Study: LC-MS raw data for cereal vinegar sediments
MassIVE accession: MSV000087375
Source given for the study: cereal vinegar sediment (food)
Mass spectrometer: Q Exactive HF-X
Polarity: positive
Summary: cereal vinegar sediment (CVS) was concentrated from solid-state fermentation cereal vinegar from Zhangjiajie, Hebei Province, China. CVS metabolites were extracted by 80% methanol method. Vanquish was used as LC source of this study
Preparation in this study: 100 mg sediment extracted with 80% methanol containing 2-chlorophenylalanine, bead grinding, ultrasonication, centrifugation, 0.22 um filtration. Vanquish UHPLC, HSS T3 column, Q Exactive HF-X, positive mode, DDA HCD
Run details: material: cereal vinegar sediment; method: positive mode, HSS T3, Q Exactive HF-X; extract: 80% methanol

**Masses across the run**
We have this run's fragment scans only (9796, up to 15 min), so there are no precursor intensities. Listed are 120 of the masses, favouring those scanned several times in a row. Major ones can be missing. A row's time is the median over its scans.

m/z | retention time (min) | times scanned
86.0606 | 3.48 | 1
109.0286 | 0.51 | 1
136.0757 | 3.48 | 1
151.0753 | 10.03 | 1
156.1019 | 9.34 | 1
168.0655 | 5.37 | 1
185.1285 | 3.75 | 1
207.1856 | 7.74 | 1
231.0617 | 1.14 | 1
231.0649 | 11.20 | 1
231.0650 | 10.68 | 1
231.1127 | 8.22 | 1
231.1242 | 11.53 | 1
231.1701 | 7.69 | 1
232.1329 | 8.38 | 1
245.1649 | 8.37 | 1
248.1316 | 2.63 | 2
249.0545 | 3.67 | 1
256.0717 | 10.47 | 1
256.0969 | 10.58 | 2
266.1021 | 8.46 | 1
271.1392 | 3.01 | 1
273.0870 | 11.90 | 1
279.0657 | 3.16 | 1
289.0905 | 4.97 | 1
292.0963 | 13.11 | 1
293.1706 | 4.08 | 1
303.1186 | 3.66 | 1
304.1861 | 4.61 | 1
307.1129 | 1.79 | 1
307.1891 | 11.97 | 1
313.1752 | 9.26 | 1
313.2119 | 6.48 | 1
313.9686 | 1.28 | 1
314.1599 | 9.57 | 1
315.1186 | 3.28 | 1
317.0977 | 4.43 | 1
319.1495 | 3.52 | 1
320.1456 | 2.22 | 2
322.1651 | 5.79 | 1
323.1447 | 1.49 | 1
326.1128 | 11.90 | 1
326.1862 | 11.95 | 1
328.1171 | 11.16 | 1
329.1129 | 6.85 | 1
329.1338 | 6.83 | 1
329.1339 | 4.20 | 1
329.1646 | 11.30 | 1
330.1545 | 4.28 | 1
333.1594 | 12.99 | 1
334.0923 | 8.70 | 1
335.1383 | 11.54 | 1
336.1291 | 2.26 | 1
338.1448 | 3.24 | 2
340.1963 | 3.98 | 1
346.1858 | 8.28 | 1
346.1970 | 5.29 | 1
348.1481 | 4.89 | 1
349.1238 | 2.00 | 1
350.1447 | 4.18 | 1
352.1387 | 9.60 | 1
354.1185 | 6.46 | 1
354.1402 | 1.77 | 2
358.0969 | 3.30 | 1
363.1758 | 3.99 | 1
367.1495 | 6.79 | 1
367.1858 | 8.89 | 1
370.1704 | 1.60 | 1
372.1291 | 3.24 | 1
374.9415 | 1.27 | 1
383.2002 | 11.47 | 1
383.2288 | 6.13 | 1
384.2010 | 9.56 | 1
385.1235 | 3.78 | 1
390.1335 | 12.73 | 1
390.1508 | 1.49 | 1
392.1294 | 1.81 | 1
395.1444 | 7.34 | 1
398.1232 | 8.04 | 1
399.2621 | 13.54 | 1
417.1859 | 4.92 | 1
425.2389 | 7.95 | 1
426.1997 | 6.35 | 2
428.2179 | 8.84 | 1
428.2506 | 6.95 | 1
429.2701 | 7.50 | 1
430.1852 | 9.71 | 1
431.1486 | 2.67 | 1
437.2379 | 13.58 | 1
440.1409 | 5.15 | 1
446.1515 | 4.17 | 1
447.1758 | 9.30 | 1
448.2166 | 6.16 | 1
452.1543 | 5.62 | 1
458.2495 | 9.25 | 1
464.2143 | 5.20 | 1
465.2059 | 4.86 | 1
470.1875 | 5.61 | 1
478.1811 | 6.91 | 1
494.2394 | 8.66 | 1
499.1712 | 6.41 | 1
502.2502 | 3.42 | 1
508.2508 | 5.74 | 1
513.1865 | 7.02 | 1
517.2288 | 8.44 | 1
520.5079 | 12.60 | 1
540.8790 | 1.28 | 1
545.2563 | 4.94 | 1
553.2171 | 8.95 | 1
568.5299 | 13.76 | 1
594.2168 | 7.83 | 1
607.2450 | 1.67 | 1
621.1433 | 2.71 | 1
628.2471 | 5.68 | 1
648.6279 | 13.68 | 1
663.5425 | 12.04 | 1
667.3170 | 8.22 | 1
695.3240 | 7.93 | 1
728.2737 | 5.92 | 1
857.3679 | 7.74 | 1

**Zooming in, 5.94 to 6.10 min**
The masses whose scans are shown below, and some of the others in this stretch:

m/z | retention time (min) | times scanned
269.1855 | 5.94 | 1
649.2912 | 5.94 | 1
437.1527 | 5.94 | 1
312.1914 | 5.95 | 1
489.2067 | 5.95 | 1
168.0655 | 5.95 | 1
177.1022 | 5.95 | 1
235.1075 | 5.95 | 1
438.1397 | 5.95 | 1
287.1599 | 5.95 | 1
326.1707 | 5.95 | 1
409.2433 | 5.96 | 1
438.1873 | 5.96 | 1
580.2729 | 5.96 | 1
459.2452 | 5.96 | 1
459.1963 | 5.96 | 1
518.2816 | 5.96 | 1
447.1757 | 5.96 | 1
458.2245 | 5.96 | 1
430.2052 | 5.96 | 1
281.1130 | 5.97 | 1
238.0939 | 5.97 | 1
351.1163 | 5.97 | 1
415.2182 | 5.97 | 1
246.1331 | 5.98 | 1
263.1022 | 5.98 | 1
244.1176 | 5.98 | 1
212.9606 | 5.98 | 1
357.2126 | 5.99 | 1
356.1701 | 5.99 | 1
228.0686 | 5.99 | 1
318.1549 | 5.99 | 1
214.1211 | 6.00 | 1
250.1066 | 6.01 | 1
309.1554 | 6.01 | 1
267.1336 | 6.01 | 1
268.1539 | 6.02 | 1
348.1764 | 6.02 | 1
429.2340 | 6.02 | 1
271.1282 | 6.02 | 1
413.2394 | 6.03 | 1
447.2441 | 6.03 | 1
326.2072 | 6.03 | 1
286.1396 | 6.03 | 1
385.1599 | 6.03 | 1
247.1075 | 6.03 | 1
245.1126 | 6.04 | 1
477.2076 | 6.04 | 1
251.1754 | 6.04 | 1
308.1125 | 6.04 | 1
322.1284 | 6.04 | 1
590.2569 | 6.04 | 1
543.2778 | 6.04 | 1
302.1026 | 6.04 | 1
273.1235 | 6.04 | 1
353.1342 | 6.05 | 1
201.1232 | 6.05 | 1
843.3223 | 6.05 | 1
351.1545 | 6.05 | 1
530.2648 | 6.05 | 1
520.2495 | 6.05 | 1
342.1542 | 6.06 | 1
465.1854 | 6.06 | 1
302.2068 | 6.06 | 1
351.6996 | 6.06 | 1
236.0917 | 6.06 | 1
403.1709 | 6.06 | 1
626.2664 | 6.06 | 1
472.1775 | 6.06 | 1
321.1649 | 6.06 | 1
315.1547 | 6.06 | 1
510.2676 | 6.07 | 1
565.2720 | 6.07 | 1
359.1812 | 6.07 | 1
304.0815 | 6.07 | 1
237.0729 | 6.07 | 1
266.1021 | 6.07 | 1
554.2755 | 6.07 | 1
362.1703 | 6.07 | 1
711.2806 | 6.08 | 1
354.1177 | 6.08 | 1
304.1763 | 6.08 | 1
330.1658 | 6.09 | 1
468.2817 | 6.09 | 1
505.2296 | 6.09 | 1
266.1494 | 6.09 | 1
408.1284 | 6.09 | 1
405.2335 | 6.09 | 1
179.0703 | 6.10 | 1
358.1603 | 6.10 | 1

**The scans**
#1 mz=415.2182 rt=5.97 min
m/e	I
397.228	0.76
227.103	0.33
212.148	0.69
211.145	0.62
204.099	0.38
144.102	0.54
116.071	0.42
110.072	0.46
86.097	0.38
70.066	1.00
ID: C18H31N4O7+; most likely C18H30N4O7 as [M+H]+. No structure assigned.
Annotated peaks:
m/z 227.103 C10H15N2O4+ loss of C8H16N2O3
m/z 211.145 C11H19N2O2+
m/z 204.099 C7H14N3O4+
m/z 144.102 C7H14NO2+
m/z 116.071 C5H10NO2+
m/z 110.072 C5H8N3+
m/z 86.097 C5H12N+
m/z 70.066 C4H8N+

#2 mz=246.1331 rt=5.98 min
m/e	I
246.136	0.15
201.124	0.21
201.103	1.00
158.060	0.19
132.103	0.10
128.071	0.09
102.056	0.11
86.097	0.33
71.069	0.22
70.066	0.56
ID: Low-mass fragments fit 132.103 C6H14NO2+, 128.071 C6H10NO2+, 102.056 C4H8NO2+, 86.097 C5H12N+, 70.066 C4H8N+. Often a marker: 86.097 (leucine or isoleucine immonium), 70.066 (proline immonium); isomers are possible. No formula scored well. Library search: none.

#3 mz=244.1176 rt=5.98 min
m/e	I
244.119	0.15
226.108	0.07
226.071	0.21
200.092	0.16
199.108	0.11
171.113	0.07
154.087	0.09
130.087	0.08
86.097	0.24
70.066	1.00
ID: Composition C11H18NO5+; not identified further. May be an in-source fragment.
Annotated peaks:
m/z 244.119 C11H18NO5+ precursor
m/z 226.108 C11H16NO4+ loss of H2O
m/z 200.092 C9H14NO4+ loss of C2H4O
m/z 154.087 C8H12NO2+ loss of C3H6O3
m/z 130.087 C6H12NO2+ loss of C5H6O3
m/z 86.097 C5H12N+ loss of C6H6O5
m/z 70.066 C4H8N+ loss of C7H10O5

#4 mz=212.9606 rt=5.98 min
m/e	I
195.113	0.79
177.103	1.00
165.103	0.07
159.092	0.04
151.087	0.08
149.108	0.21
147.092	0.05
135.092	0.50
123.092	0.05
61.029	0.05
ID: No formula scored well. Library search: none.

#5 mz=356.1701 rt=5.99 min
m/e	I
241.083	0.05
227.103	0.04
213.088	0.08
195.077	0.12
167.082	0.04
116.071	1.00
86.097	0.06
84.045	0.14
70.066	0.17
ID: Best ion formula, uncertain: C17H26NO7+. Another ion of the same compound would help confirm this.
Annotated peaks:
m/z 116.071 C5H10NO2+
m/z 86.097 C5H12N+
m/z 84.045 C4H6NO+
m/z 70.066 C4H8N+

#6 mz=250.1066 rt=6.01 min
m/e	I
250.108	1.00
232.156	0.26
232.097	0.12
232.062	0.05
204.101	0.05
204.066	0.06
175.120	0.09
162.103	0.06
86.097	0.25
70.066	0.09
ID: Best ion formula, uncertain: C13H16NO4+. This scan alone may not settle the call.
Annotated peaks:
m/z 250.108 C13H16NO4+ precursor
m/z 204.066 C11H10NO3+ loss of C2H6O
m/z 86.097 C5H12N+ loss of C8H4O4
m/z 70.066 C4H8N+ loss of C9H8O4

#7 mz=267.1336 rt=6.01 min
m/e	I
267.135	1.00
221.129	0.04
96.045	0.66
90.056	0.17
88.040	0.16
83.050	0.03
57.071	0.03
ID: Composition C13H19N2O4+; not identified further.
Annotated peaks:
m/z 267.135 C13H19N2O4+ precursor
m/z 221.129 C12H17N2O2+ loss of CH2O2
m/z 96.045 C5H6NO+ loss of C8H13NO3
m/z 90.056 C3H8NO2+ loss of C10H11NO2
m/z 88.040 C3H6NO2+ loss of C10H13NO2
m/z 83.050 C5H7O+ loss of C8H12N2O3
m/z 57.071 C4H9+

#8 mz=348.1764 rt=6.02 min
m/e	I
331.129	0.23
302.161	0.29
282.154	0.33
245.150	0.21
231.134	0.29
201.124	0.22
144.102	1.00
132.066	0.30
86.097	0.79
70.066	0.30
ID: Best ion formula, uncertain: C14H26N3O7+. The call may need more than this one scan.
Annotated peaks:
m/z 245.150 C11H21N2O4+ loss of C3H5NO3
m/z 231.134 C10H19N2O4+ loss of C4H7NO3
m/z 201.124 C9H17N2O3+ loss of C5H9NO4
m/z 144.102 C7H14NO2+
m/z 132.066 C5H10NO3+
m/z 86.097 C5H12N+
m/z 70.066 C4H8N+

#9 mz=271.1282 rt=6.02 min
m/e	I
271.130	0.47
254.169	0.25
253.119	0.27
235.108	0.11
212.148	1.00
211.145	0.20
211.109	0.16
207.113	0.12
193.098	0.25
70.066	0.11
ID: Best ion formula, uncertain: C12H19N2O5+. This scan alone may not settle the call.
Annotated peaks:
m/z 271.130 C12H19N2O5+ precursor
m/z 253.119 C12H17N2O4+ loss of H2O
m/z 235.108 C12H15N2O3+ loss of 2 H2O
m/z 211.109 C10H15N2O3+ loss of C2H4O2
m/z 207.113 C11H15N2O2+ loss of CH2O2 + H2O
m/z 193.098 C10H13N2O2+ loss of C2H6O3
m/z 70.066 C4H8N+

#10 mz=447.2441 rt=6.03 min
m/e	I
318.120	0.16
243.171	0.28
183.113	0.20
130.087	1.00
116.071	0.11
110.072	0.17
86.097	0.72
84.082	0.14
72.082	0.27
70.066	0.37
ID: C19H35N4O8+; most likely C19H34N4O8 as [M+H]+. No structure assigned. This scan alone may not settle the call.
Annotated peaks:
m/z 318.120 C13H20NO8+ loss of C6H15N3
m/z 243.171 C12H23N2O3+
m/z 183.113 C9H15N2O2+
m/z 130.087 C6H12NO2+
m/z 116.071 C5H10NO2+
m/z 110.072 C5H8N3+
m/z 86.097 C5H12N+
m/z 84.082 C5H10N+
m/z 72.082 C4H10N+
m/z 70.066 C4H8N+

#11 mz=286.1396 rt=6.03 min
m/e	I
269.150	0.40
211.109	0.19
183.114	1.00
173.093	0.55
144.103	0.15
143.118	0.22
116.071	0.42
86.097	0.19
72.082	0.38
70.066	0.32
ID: C12H20N3O5+; most likely C12H19N3O5 as [M+H]+. No structure assigned.
Annotated peaks:
m/z 211.109 C10H15N2O3+ loss of C2H5NO2
m/z 183.114 C9H15N2O2+ loss of C3H5NO3
m/z 173.093 C7H13N2O3+ loss of C5H7NO2
m/z 144.103 C7H14NO2+ loss of C5H6N2O3
m/z 143.118 C7H15N2O+ loss of C5H5NO4
m/z 116.071 C5H10NO2+ loss of C7H10N2O3
m/z 86.097 C5H12N+
m/z 72.082 C4H10N+
m/z 70.066 C4H8N+

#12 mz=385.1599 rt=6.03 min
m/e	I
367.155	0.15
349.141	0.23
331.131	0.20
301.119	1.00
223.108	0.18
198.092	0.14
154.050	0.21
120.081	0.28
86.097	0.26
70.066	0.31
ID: Losses from the precursor: 2 H2O to 349.141, 3 H2O to 331.131, C6H10O5 to 223.108. Low-mass fragments fit 154.050 C7H8NO3+, 120.081 C8H10N+, 86.097 C5H12N+, 70.066 C4H8N+. Often a marker: 120.081 (phenylalanine immonium), 86.097 (leucine or isoleucine immonium), 70.066 (proline immonium); isomers are possible. No formula scored well. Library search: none.

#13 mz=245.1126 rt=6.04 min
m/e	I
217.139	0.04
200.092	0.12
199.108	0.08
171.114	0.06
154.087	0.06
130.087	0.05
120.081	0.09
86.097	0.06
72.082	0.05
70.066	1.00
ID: Composition C10H17N2O5+; not identified further. Class: Carboxylic acids and derivatives. May be an in-source fragment.
Annotated peaks:
m/z 200.092 C9H14NO4+ loss of CH3NO
m/z 199.108 C9H15N2O3+ loss of CH2O2
m/z 171.114 C8H15N2O2+ loss of C2H2O3
m/z 154.087 C8H12NO2+ loss of C2H5NO3
m/z 130.087 C6H12NO2+ loss of C4H5NO3
m/z 120.081 C8H10N+ loss of C2H7NO5
m/z 86.097 C5H12N+ loss of C5H5NO5
m/z 72.082 C4H10N+ loss of C6H7NO5
m/z 70.066 C4H8N+ loss of C6H9NO5

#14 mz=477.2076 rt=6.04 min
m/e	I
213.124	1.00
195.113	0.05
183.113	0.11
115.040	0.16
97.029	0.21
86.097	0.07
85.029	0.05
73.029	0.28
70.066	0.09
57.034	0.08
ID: Tentative formulas, best first: C20H33N2O11+ 0.73. Assuming C20H33N2O11+: fragment formulas: 213.124 C10H17N2O3+, 195.113 C10H15N2O2+, 183.113 C9H15N2O2+, 115.040 C5H7O3+, 97.029 C5H5O2+, 86.097 C5H12N+, 85.029 C4H5O2+, 73.029 C3H5O2+, 70.066 C4H8N+, 57.034 C3H5O+. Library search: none.

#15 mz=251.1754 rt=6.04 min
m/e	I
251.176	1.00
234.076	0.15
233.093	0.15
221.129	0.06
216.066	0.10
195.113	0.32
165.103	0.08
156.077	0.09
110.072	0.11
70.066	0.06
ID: Losses from the precursor: C4H8 to 195.113. Low-mass fragments fit 165.103 C9H13N2O+, 70.066 C4H8N+. Often a marker: 70.066 (proline immonium); isomers are possible. No formula scored well. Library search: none.

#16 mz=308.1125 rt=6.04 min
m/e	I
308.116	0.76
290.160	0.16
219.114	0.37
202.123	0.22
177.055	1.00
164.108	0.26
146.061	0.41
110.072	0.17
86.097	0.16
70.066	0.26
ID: Losses from the precursor: C6H10O5 to 146.061. Low-mass fragments fit 164.108 C10H14NO+, 110.072 C5H8N3+, 86.097 C5H12N+, 70.066 C4H8N+. Often a marker: 110.072 (histidine immonium), 86.097 (leucine or isoleucine immonium), 70.066 (proline immonium); isomers are possible. No formula scored well. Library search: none.

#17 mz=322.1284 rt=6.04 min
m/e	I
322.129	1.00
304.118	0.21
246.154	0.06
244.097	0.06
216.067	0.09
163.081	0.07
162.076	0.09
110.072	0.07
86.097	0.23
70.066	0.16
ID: Composition C16H20NO6+; not identified further.

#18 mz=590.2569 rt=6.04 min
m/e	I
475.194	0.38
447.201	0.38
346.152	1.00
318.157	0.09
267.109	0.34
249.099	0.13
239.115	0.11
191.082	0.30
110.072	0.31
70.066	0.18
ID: C26H36N7O9+; most likely C26H35N7O9 as [M+H]+. No structure assigned.
Annotated peaks:
m/z 475.194 C21H27N6O7+ loss of C5H9NO2
m/z 447.201 C20H27N6O6+ loss of C6H9NO3
m/z 249.099 C11H13N4O3+
m/z 239.115 C10H15N4O3+
m/z 191.082 C10H11N2O2+
m/z 110.072 C5H8N3+
m/z 70.066 C4H8N+

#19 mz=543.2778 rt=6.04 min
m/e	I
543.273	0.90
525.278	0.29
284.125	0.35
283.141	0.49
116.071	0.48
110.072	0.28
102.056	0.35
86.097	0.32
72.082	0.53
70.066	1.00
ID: Low-mass fragments fit 116.071 C5H10NO2+, 110.072 C5H8N3+, 102.056 C4H8NO2+, 86.097 C5H12N+, 72.082 C4H10N+, 70.066 C4H8N+. Often a marker: 110.072 (histidine immonium), 86.097 (leucine or isoleucine immonium), 70.066 (proline immonium); isomers are possible. No formula scored well. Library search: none.

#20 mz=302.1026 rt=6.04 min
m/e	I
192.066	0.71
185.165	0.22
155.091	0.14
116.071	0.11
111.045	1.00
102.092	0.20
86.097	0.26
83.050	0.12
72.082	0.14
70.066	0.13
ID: Tentative formulas, best first: C16H16NO5+ 0.74. Top candidate: [M+H]+ of C16H15NO5. Assuming C16H16NO5+: fragments: 192.066 C10H10NO3+, 116.071 C5H10NO2+, 111.045 C6H7O2+, 83.050 C5H7O+, 72.082 C4H10N+, 70.066 C4H8N+. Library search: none.

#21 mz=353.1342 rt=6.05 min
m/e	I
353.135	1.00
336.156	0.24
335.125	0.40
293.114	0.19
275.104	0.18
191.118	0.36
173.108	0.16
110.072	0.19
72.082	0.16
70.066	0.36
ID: Best ion formula, uncertain: C16H21N2O7+.
Annotated peaks:
m/z 353.135 C16H21N2O7+ precursor
m/z 335.125 C16H19N2O6+ loss of H2O
m/z 293.114 C14H17N2O5+ loss of C2H4O2
m/z 275.104 C14H15N2O4+ loss of C2H6O3
m/z 191.118 C11H15N2O+ loss of C5H6O6
m/z 173.108 C11H13N2+ loss of C5H8O7
m/z 72.082 C4H10N+
m/z 70.066 C4H8N+

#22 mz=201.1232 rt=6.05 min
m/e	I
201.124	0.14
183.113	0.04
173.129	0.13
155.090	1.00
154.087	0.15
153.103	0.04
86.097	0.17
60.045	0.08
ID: Composition C9H17N2O3+; not identified further. Some main peaks are unassigned, so the spectrum may be mixed.

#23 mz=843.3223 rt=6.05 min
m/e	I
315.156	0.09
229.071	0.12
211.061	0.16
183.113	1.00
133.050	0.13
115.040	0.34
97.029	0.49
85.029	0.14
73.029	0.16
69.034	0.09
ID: Low-mass fragments fit 115.040 C5H7O3+, 97.029 C5H5O2+, 85.029 C4H5O2+, 73.029 C3H5O2+, 69.034 C4H5O+. No formula scored well. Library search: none.

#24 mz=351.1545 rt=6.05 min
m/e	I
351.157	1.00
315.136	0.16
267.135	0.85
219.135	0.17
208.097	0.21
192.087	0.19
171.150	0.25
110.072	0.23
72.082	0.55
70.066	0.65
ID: C17H23N2O6+; most likely C17H22N2O6 as [M+H]+. No structure assigned.
Annotated peaks:
m/z 351.157 C17H23N2O6+ precursor
m/z 315.136 C17H19N2O4+ loss of 2 H2O
m/z 267.135 C13H19N2O4+ loss of C4H4O2
m/z 219.135 C9H19N2O4+ loss of C8H4O2
m/z 208.097 C11H14NO3+ loss of C6H9NO3
m/z 192.087 C7H14NO5+ loss of C10H9NO
m/z 171.150 C9H19N2O+ loss of C8H4O5
m/z 72.082 C4H10N+
m/z 70.066 C4H8N+

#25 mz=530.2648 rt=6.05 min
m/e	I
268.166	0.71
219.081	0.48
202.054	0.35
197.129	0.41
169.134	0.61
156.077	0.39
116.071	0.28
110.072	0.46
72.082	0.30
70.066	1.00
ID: Low-mass fragments fit 169.134 C9H17N2O+, 156.077 C6H10N3O2+, 116.071 C5H10NO2+, 110.072 C5H8N3+, 72.082 C4H10N+, 70.066 C4H8N+. Often a marker: 110.072 (histidine immonium), 70.066 (proline immonium); isomers are possible. Tentative formulas, best first: C31H36N3O5+ 0.24. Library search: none.

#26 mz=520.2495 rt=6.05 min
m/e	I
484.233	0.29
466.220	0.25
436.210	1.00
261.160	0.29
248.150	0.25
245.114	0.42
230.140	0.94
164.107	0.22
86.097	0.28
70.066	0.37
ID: C22H38N3O11+; most likely C22H37N3O11 as [M+H]+. No structure assigned.
Annotated peaks:
m/z 484.233 C22H34N3O9+ loss of 2 H2O
m/z 466.220 C22H32N3O8+ loss of 3 H2O
m/z 436.210 C21H30N3O7+
m/z 261.160 C15H21N2O2+
m/z 248.150 C11H22NO5+
m/z 245.114 C10H17N2O5+
m/z 230.140 C11H20NO4+
m/z 164.107 C10H14NO+
m/z 86.097 C5H12N+
m/z 70.066 C4H8N+

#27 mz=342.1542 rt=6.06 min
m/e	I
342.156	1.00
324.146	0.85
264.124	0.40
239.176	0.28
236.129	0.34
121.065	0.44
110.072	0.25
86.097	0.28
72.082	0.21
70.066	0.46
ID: Ion C16H24NO7+; neutral C16H23NO7, RDBE 6; structure open.
Annotated peaks:
m/z 342.156 C16H24NO7+ precursor
m/z 324.146 C16H22NO6+ loss of H2O
m/z 264.124 C14H18NO4+ loss of C2H6O3
m/z 236.129 C13H18NO3+ loss of C3H6O4
m/z 121.065 C8H9O+
m/z 86.097 C5H12N+
m/z 72.082 C4H10N+
m/z 70.066 C4H8N+

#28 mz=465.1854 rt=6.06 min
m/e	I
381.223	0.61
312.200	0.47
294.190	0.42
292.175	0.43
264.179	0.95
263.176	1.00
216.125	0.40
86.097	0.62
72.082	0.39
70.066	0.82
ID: Low-mass fragments fit 86.097 C5H12N+, 72.082 C4H10N+, 70.066 C4H8N+. Often a marker: 86.097 (leucine or isoleucine immonium), 70.066 (proline immonium); isomers are possible. No formula scored well. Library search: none.

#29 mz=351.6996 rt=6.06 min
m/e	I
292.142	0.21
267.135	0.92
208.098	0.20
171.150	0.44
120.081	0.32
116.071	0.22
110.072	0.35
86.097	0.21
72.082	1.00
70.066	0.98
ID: Low-mass fragments fit 120.081 C8H10N+, 116.071 C5H10NO2+, 110.072 C5H8N3+, 86.097 C5H12N+, 72.082 C4H10N+, 70.066 C4H8N+. Often a marker: 120.081 (phenylalanine immonium), 110.072 (histidine immonium), 86.097 (leucine or isoleucine immonium); isomers are possible. No formula scored well. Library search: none.

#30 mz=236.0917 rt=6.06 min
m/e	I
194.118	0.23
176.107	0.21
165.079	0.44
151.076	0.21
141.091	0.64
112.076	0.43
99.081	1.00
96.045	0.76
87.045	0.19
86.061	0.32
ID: C12H14NO4+; most likely C12H13NO4 as [M+H]+. No structure assigned.
Annotated peaks:
m/z 165.079 C9H11NO2+•
m/z 151.076 C9H11O2+ loss of C3H3NO2
m/z 112.076 C6H10NO+ loss of C6H4O3
m/z 99.081 C6H11O+ loss of C6H3NO3
m/z 96.045 C5H6NO+ loss of C7H8O3
m/z 87.045 C4H7O2+ loss of C8H7NO2
m/z 86.061 C4H8NO+ loss of C8H6O3

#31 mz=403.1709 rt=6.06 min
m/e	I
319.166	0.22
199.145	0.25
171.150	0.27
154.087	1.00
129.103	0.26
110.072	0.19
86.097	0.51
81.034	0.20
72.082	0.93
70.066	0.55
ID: Tentative formulas, best first: C17H27N2O9+ 0.70. Assuming C17H27N2O9+: assigned product ions: 199.145 C10H19N2O2+, 171.150 C9H19N2O+, 154.087 C8H12NO2+, 129.103 C6H13N2O+, 86.097 C5H12N+, 81.034 C5H5O+, 72.082 C4H10N+, 70.066 C4H8N+. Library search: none.

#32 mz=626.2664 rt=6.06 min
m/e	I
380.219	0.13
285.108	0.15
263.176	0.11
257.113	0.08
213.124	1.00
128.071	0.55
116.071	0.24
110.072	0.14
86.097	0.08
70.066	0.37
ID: Low-mass fragments fit 128.071 C6H10NO2+, 116.071 C5H10NO2+, 110.072 C5H8N3+, 86.097 C5H12N+, 70.066 C4H8N+. Often a marker: 70.066 (proline immonium); isomers are possible. No formula scored well. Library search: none.

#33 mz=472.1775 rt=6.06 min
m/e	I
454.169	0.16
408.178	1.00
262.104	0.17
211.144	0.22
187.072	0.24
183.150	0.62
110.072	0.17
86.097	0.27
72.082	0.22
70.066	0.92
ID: Losses from the precursor: H2O to 454.169. Low-mass fragments fit 110.072 C5H8N3+, 86.097 C5H12N+, 72.082 C4H10N+, 70.066 C4H8N+. Often a marker: 110.072 (histidine immonium), 86.097 (leucine or isoleucine immonium), 70.066 (proline immonium); isomers are possible. No formula scored well. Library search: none.

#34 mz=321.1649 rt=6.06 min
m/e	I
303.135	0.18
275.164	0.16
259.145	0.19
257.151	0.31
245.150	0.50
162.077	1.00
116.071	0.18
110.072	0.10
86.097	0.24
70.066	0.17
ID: C13H25N2O7+; most likely C13H24N2O7 as [M+H]+. No structure assigned.
Annotated peaks:
m/z 257.151 C12H21N2O4+ loss of CH2O2 + H2O
m/z 245.150 C11H21N2O4+ loss of C2H4O3
m/z 162.077 C6H12NO4+ loss of C7H13NO3
m/z 116.071 C5H10NO2+
m/z 86.097 C5H12N+
m/z 70.066 C4H8N+

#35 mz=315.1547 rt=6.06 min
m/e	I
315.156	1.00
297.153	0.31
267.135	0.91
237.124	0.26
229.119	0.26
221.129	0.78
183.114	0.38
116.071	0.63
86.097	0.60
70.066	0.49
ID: Best ion formula, uncertain: C14H23N2O6+. This scan alone may not settle the call.
Annotated peaks:
m/z 315.156 C14H23N2O6+ precursor
m/z 267.135 C13H19N2O4+ loss of CH4O2
m/z 237.124 C12H17N2O3+ loss of C2H6O3
m/z 229.119 C10H17N2O4+ loss of C4H6O2
m/z 221.129 C12H17N2O2+ loss of C2H6O4
m/z 183.114 C9H15N2O2+ loss of C5H8O4
m/z 116.071 C5H10NO2+ loss of C9H13NO4
m/z 86.097 C5H12N+
m/z 70.066 C4H8N+

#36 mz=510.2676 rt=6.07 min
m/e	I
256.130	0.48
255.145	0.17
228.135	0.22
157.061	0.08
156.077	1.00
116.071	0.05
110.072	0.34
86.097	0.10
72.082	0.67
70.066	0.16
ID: C22H36N7O7+; most likely C22H35N7O7 as [M+H]+. No structure assigned.
Annotated peaks:
m/z 256.130 C11H18N3O4+
m/z 228.135 C10H18N3O3+
m/z 157.061 C6H9N2O3+
m/z 156.077 C6H10N3O2+
m/z 116.071 C5H10NO2+
m/z 110.072 C5H8N3+
m/z 86.097 C5H12N+
m/z 72.082 C4H10N+
m/z 70.066 C4H8N+

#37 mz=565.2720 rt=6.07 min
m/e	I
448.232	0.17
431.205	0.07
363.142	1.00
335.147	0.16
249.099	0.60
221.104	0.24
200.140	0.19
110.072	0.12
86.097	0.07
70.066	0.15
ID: C24H37N8O8+; most likely C24H36N8O8 as [M+H]+. No structure assigned.
Annotated peaks:
m/z 448.232 C20H30N7O5+ loss of C4H7NO3
m/z 431.205 C20H27N6O5+ loss of C4H10N2O3
m/z 363.142 C15H19N6O5+
m/z 221.104 C10H13N4O2+
m/z 200.140 C9H18N3O2+
m/z 110.072 C5H8N3+
m/z 86.097 C5H12N+
m/z 70.066 C4H8N+

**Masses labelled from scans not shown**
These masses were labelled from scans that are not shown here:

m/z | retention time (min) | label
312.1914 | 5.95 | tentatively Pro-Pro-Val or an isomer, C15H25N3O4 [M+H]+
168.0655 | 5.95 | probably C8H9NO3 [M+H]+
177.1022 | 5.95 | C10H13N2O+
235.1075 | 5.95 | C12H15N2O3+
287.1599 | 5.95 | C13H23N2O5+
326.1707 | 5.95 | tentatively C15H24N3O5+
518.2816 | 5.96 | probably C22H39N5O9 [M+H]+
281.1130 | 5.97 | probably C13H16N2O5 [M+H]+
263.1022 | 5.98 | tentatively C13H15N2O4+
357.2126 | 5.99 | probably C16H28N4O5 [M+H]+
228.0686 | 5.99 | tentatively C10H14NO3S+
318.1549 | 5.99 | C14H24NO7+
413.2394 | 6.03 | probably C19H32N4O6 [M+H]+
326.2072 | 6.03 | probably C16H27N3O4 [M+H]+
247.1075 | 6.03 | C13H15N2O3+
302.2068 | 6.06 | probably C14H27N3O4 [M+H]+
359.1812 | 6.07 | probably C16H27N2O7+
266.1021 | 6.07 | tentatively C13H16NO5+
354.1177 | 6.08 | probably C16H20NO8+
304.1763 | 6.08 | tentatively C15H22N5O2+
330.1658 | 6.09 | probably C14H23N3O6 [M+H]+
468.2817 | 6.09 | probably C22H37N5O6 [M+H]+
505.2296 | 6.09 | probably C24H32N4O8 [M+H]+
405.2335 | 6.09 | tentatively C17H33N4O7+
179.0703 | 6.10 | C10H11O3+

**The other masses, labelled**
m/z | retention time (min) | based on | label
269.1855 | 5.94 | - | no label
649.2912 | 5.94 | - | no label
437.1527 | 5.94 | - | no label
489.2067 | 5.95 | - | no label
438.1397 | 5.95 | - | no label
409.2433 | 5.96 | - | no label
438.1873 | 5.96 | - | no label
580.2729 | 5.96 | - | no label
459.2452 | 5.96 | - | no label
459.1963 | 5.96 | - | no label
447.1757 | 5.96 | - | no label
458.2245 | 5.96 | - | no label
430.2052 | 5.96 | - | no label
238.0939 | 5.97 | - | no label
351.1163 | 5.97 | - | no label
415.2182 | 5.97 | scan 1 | probably C18H30N4O7 [M+H]+
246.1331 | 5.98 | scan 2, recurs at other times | no label (perhaps background, or a peak's tail)
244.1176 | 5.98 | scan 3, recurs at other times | probably C11H18NO5+ (perhaps background, or a peak's tail)
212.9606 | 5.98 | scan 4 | no label
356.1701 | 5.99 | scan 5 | tentatively C17H26NO7+
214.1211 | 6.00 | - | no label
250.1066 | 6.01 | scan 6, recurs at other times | tentatively C13H16NO4+ (perhaps background, or a peak's tail)
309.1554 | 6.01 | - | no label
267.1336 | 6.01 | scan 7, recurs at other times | C13H19N2O4+ (perhaps background, or a peak's tail)
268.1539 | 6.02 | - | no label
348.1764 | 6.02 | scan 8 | tentatively C14H26N3O7+
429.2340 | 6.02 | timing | probably [M+H-H2O]+ of the molecule that gives 447.2441 (C19H34N4O8)
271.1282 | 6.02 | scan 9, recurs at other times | tentatively C12H19N2O5+ (perhaps background, or a peak's tail)
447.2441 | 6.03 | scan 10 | probably C19H34N4O8 [M+H]+
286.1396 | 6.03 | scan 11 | probably C12H19N3O5 [M+H]+
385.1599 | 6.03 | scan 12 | no label
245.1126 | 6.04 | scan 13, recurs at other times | C10H17N2O5+ (perhaps background, or a peak's tail)
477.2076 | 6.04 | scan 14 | no label
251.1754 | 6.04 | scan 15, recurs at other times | no label (perhaps background, or a peak's tail)
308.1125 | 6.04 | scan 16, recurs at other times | no label (perhaps background, or a peak's tail)
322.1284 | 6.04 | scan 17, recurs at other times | probably C16H20NO6+ (perhaps background, or a peak's tail)
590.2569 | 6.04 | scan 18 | probably C26H35N7O9 [M+H]+
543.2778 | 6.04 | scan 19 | no label
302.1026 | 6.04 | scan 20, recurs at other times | no label (perhaps background, or a peak's tail)
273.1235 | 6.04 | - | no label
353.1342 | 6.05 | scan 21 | tentatively C16H21N2O7+
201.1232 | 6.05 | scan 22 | probably C9H17N2O3+ (the spectrum may be mixed)
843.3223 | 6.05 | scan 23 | no label
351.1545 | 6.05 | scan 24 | probably C17H22N2O6 [M+H]+
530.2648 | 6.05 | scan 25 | no label
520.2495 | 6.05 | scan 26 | probably C22H37N3O11 [M+H]+
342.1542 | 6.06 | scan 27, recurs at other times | C16H24NO7+ (perhaps background, or a peak's tail)
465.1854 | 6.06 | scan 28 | no label
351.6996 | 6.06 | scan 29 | no label
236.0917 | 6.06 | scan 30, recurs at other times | probably C12H13NO4 [M+H]+ (perhaps background, or a peak's tail)
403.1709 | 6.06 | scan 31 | no label
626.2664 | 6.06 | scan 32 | no label
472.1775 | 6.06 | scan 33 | no label
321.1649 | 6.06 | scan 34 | probably C13H24N2O7 [M+H]+
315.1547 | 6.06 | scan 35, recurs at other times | tentatively C14H23N2O6+ (perhaps background, or a peak's tail)
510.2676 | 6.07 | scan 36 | probably C22H35N7O7 [M+H]+
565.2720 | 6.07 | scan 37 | probably C24H36N8O8 [M+H]+
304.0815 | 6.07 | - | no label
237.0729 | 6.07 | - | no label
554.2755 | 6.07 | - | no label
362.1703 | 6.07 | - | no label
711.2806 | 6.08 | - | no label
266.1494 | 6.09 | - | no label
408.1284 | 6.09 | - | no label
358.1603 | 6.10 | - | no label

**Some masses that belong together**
- At 6.03 min, 2 masses probably come from one molecule, C19H34N4O8: 447.2441 [M+H]+ and 429.2340 [M+H-H2O]+.